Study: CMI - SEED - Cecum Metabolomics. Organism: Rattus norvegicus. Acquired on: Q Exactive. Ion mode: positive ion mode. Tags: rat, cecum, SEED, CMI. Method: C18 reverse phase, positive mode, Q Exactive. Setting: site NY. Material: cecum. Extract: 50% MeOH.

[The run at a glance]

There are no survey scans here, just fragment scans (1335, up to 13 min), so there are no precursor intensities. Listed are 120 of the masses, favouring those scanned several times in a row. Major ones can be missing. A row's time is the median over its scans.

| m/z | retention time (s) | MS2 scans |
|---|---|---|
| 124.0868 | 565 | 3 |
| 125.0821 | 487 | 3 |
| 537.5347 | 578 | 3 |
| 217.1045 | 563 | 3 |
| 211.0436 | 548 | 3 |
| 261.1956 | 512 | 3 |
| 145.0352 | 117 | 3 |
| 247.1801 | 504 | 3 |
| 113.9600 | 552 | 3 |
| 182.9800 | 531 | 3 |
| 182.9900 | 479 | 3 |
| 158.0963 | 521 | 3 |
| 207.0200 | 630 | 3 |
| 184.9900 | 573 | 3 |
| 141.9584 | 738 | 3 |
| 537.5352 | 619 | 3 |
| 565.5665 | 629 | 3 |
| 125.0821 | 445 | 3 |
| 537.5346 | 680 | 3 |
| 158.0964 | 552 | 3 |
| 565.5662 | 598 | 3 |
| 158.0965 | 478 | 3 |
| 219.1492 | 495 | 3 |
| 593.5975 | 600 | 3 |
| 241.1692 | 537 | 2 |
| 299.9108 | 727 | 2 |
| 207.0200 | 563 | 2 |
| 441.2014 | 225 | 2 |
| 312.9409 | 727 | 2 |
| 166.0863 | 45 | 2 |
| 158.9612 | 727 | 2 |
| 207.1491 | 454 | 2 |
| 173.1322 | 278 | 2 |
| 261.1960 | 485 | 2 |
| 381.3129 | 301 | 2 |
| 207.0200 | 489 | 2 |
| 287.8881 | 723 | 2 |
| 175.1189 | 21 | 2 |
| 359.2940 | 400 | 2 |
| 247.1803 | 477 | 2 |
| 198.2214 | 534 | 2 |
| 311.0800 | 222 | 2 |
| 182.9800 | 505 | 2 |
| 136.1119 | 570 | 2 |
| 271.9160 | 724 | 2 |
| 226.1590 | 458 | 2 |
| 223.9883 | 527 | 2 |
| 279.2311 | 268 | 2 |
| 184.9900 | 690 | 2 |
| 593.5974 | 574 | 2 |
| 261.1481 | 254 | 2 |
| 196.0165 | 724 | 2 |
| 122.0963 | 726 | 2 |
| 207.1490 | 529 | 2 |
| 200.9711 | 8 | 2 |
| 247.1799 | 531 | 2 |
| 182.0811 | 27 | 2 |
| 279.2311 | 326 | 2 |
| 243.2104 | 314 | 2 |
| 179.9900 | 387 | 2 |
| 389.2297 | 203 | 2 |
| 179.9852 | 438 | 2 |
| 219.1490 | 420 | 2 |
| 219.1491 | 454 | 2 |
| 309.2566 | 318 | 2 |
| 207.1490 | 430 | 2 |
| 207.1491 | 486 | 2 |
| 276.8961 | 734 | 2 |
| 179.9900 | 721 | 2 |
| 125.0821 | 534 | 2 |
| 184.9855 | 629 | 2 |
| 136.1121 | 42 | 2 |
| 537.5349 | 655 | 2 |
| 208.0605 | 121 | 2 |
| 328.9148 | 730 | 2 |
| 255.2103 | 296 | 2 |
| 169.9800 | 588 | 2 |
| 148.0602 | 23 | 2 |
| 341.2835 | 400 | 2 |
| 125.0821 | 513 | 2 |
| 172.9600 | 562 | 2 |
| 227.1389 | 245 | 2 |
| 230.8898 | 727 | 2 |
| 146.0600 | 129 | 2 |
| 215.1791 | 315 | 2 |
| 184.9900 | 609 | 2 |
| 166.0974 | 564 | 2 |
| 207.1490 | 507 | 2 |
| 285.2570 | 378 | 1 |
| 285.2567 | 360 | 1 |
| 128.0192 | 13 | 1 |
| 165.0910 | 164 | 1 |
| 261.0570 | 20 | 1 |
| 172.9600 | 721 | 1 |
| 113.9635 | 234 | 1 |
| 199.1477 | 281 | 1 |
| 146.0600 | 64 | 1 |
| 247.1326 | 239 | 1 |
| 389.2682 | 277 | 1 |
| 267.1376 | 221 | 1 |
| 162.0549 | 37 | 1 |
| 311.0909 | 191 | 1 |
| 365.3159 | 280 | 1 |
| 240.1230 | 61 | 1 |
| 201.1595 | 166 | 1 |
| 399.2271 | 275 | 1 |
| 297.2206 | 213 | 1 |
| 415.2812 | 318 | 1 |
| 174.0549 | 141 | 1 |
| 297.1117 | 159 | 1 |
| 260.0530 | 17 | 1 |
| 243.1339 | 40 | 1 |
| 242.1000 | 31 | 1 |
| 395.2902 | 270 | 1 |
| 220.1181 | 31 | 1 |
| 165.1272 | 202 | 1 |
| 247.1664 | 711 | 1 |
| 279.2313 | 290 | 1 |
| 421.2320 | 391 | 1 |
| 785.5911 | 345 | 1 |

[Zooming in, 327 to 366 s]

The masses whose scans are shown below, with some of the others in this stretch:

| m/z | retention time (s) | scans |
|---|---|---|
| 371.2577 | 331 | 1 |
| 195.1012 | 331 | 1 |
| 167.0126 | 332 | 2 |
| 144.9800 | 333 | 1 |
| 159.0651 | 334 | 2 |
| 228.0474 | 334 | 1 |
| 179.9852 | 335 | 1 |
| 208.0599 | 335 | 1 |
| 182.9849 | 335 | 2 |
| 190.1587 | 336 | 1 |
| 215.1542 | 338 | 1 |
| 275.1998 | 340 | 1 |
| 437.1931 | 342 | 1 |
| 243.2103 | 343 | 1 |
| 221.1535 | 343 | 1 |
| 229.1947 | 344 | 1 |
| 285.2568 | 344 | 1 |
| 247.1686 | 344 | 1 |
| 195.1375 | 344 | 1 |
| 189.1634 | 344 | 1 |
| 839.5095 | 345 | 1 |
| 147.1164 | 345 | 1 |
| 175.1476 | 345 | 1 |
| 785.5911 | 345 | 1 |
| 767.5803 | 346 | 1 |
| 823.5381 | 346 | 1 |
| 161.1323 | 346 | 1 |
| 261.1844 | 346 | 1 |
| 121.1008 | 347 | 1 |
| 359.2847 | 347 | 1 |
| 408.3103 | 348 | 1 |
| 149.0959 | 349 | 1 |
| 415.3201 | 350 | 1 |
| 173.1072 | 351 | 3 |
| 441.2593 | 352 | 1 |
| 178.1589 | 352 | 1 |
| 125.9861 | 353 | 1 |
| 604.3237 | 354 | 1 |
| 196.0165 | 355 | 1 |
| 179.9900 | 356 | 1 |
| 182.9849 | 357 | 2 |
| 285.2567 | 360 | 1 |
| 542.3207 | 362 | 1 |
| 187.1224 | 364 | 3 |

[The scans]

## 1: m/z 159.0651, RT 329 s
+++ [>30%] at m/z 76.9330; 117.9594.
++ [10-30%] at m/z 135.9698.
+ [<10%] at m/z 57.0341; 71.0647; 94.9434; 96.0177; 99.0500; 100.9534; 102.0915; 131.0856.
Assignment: Reads as inorganic or metal-containing ion. Confidence 0.80.

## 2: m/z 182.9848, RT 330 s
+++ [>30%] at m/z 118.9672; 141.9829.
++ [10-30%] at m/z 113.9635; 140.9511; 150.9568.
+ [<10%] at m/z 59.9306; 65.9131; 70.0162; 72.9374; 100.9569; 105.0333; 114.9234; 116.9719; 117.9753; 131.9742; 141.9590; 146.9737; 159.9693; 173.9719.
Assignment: Reads as inorganic or metal-containing ion. Confidence 0.80.

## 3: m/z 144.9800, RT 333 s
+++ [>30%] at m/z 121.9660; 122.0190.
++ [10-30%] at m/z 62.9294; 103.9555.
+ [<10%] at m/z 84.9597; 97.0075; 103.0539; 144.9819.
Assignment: Reads as inorganic or metal-containing ion. Confidence 0.80.

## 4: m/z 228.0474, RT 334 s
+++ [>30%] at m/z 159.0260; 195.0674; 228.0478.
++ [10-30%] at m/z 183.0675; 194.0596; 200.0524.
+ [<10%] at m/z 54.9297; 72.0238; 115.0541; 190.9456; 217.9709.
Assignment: The ion is C13H10NOS+. Confidence 1.00.
Peaks:
115.0541 C9H7+
159.0260 C10H7S+ (loss of C3H3NO)
183.0675 C12H9NO+•
194.0596 C13H8NO+ (loss of H2S)
195.0674 C13H9NO+•
200.0524 C12H10NS+ (loss of CO)
228.0478 C13H10NOS+ precursor

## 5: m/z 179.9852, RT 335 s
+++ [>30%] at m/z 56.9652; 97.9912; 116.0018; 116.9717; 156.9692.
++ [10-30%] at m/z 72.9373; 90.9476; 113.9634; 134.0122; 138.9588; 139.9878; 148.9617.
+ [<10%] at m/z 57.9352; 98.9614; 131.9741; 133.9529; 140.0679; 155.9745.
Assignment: Reads as inorganic or metal-containing ion. Confidence 0.80.

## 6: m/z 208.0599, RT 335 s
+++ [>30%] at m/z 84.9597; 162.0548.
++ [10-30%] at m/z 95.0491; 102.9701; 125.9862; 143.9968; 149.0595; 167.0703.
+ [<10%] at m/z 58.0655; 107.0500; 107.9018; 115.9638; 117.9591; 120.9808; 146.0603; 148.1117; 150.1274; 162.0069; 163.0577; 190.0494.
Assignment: Ion C10H10NO4+, likely [M+H]+ of C10H9NO4; structure open. Much of the strong signal is not assigned to this ion.

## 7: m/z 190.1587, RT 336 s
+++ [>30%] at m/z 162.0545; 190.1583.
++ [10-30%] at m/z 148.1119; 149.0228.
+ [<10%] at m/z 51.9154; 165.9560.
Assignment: The ion is C13H20N+. This scan alone may not settle the call.

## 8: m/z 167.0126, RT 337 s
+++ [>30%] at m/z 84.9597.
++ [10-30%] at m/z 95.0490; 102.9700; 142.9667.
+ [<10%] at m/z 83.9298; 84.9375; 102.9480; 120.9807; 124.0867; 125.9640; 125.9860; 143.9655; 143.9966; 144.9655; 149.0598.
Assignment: Reads as inorganic or metal-containing ion. Confidence 0.80.

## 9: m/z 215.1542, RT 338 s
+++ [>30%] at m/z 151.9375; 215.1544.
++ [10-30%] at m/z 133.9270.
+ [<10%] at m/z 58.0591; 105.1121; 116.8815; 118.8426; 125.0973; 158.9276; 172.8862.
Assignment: Reads as inorganic or metal-containing ion. This scan alone may not settle the call. Confidence 0.78.

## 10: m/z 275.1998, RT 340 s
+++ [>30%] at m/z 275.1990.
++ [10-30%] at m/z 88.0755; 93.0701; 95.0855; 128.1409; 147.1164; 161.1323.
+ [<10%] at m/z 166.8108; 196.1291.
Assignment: Best ion formula, uncertain: C18H27O2+. Confidence 0.80.
Peaks:
93.0701 C7H9+
95.0855 C7H11+
147.1164 C11H15+
161.1323 C12H17+
275.1990 C18H27O2+ precursor
Possible structures (probability):
CC12CCCC=C1CCC1C2CCC2(C)C(=O)COC12 as [M+H]+, p=11%
CC12CCC3C(CCC4=CCCCC43C)C1COC2=O as [M+H]+, p=6%
Platencin SL2, C=C1CCC2C(C)(C(=O)O)CCCC2(C)C1CCC(C)=O as [M+H-H2O]+, p=4%
none of these, p=79%

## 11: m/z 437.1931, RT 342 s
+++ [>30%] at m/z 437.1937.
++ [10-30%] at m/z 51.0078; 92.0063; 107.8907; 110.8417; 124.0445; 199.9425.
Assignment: Best ion formula, uncertain: C24H30NaO6+.

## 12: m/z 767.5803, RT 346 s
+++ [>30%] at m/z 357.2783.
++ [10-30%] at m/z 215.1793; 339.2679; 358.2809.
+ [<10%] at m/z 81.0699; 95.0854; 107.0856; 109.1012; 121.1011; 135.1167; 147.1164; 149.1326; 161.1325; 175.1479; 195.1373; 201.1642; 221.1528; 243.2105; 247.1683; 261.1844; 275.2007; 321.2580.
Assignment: Tentatively CC(CCC(=O)OC1CCC2(C)C(CCC3C2CC(O)C2(C)C(C(C)CCC(=O)O)CCC32)C1)C1CCC2C3CCC4CC(O)CCC4(C)C3CC(O)C12C or a related isomer (C48H78O7, [M+H]+). Confidence 0.51.
Peaks:
81.0699 C6H9+
95.0854 C7H11+
107.0856 C8H11+
109.1012 C8H13+
121.1011 C9H13+
135.1167 C10H15+
147.1164 C11H15+
149.1326 C11H17+
161.1325 C12H17+
175.1479 C13H19+
195.1373 C12H19O2+
201.1642 C15H21+
215.1793 C16H23+
221.1528 C14H21O2+
243.2105 C18H27+
247.1683 C16H23O2+
261.1844 C17H25O2+
275.2007 C18H27O2+
321.2580 C24H33+
339.2679 C24H35O+
357.2783 C24H37O2+

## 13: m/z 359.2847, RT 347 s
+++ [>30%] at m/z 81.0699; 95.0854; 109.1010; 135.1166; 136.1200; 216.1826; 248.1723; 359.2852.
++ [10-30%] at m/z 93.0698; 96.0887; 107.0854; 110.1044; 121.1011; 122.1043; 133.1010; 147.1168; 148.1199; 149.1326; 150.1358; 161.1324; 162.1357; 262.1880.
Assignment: Small ions: 149.1326 C11H17+, 147.1168 C11H15+, 135.1166 C10H15+, 133.1010 C10H13+, 121.1011 C9H13+, 109.1010 C8H13+, 107.0854 C8H11+, 95.0854 C7H11+, 93.0698 C7H9+, 81.0699 C6H9+. No confident formula. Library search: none.

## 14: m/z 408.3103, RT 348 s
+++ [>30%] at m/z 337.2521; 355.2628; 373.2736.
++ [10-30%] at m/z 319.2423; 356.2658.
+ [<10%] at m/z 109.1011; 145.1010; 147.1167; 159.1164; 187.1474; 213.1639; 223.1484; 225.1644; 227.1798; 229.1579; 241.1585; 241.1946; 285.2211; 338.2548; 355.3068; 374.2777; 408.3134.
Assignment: Ion C24H42NO4+, likely [M+NH4]+ of C24H38O4; structure open. Confidence 0.94.
Peaks:
319.2423 C24H31+
337.2521 C24H33O+
355.2628 C24H35O2+ (loss of 2 H2O + NH3)
373.2736 C24H37O3+ (loss of H2O + NH3)
408.3134 C24H42NO4+ precursor
Possible structures for C24H38O4 [M+NH4]+ (probability):
12alpha-hydroxy-3-oxo-5beta-cholan-24-oate, CC(CCC(=O)O)C1CCC2C3CCC4CC(=O)CCC4(C)C3CC(O)C12C, p=28%
7alpha-hydroxy-3-oxo-5beta-cholan-24-oate, CC(CCC(=O)O)C1CCC2C3C(O)CC4CC(=O)CCC4(C)C3CCC12C, p=21%
CC(CCC(=O)O)C1CCC2C3CC(=O)C4CC(O)CCC4(C)C3CCC12C, p=3%
none of these, p=48%

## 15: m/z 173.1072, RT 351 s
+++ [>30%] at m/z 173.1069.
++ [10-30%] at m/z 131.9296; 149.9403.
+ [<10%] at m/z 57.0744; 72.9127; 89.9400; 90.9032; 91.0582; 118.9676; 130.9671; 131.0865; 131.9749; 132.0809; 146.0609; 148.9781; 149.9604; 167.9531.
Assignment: Reads as inorganic or metal-containing ion. Confidence 0.80.

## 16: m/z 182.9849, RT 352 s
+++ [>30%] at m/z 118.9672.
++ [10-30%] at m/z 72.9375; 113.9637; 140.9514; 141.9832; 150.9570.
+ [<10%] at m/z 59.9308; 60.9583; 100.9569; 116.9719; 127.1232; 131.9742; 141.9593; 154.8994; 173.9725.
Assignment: Reads as inorganic or metal-containing ion. Confidence 0.80.

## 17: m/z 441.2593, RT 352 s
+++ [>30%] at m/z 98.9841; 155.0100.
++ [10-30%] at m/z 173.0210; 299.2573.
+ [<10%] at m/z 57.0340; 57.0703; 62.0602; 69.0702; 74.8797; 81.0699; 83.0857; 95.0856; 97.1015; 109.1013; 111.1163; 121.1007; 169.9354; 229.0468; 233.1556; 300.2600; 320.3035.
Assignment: A weak lead: LPG O-14:1, C20H41O8P, [M+H]+. Confidence 0.63.
Peaks:
57.0340 C3H5O+
57.0703 C4H9+
69.0702 C5H9+
81.0699 C6H9+
83.0857 C6H11+
95.0856 C7H11+
98.9841 H4O4P+
109.1013 C8H13+
111.1163 C8H15+
121.1007 C9H13+
155.0100 C3H8O5P+
173.0210 C3H10O6P+
229.0468 C6H14O7P+
299.2573 C18H35O3+

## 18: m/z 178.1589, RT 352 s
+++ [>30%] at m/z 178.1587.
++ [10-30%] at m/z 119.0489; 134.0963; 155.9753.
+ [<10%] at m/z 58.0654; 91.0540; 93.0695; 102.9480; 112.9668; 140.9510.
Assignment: Best ion formula, uncertain: C12H20N+.

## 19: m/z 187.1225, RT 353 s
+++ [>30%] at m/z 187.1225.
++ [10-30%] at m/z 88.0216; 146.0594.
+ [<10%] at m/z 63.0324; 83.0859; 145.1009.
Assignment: Best ion formula, uncertain: C12H15N2+. This scan alone may not settle the call.

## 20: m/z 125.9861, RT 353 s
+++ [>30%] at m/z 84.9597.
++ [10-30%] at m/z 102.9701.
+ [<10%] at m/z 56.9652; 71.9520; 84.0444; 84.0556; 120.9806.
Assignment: Reads as calcium adduct ion (CaC3H4NO2+). Confidence 0.65.

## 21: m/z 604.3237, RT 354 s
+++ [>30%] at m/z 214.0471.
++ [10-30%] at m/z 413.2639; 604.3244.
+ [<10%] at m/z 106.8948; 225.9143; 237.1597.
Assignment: Best ion formula, uncertain: C29H51NO10P+. Confidence 0.64.
Peaks:
214.0471 C5H13NO6P+
413.2639 C19H42O7P+
604.3244 C29H51NO10P+ precursor

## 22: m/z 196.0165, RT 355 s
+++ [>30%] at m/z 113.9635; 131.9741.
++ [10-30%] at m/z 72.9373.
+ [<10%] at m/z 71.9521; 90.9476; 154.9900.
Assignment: Reads as inorganic or metal-containing ion. Confidence 0.80.

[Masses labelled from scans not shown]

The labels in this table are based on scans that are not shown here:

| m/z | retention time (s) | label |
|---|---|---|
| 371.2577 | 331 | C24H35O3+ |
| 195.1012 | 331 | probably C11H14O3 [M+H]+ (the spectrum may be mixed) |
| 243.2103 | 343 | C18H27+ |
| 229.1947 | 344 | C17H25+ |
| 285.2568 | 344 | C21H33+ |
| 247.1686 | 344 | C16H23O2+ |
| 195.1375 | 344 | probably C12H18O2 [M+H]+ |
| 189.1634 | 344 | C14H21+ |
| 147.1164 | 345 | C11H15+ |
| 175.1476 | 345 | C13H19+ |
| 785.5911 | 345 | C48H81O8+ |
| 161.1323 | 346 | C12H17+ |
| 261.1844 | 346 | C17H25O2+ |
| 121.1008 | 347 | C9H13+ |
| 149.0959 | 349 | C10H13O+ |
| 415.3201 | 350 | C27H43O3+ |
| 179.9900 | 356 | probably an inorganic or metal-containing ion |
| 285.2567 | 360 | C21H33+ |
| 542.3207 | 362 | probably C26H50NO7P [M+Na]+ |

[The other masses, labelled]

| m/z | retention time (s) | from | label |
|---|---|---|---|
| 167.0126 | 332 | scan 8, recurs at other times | probably an inorganic or metal-containing ion (perhaps background, or a peak's tail) |
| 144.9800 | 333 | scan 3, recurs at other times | probably an inorganic or metal-containing ion (perhaps background, or a peak's tail) |
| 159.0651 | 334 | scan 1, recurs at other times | probably an inorganic or metal-containing ion (perhaps background, or a peak's tail) |
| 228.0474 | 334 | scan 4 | C13H10NOS+ |
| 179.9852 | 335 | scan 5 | probably an inorganic or metal-containing ion |
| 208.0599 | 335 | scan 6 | probably C10H9NO4 [M+H]+ (the spectrum may be mixed) |
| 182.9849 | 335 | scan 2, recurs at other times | probably an inorganic or metal-containing ion (perhaps background, or a peak's tail) |
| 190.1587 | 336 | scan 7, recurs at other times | probably C13H20N+ (perhaps background, or a peak's tail) |
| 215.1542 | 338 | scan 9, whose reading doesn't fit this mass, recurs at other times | unassigned (perhaps background, or a peak's tail) |
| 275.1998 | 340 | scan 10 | tentatively C18H27O2+ |
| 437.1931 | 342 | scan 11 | tentatively C24H30NaO6+ |
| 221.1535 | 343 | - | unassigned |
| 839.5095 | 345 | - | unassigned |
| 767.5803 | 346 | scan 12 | tentatively CC(CCC(=O)OC1CCC2(C)C(CCC3C2CC(O)C2(C)C(C(C)CCC(=O)O)CCC32)C1)C1CCC2C3CCC4CC(O)CCC4(C)C3CC(O)C12C or an isomer, C48H78O7 [M+H]+ |
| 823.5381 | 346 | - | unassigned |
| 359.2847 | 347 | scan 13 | unassigned |
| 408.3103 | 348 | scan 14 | probably C24H38O4 [M+NH4]+ |
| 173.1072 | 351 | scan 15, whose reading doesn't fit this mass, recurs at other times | unassigned (perhaps background, or a peak's tail) |
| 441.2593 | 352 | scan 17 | tentatively LPG O-14:1, C20H41O8P [M+H]+ |
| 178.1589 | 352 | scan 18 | tentatively C12H20N+ |
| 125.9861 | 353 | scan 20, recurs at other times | probably a calcium adduct ion (perhaps background, or a peak's tail) |
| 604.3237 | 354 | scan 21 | tentatively C29H51NO10P+ |
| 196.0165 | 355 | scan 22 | probably an inorganic or metal-containing ion |
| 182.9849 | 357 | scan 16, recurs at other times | probably an inorganic or metal-containing ion (perhaps background, or a peak's tail) |
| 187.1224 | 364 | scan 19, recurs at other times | tentatively C12H15N2+ (perhaps background, or a peak's tail) |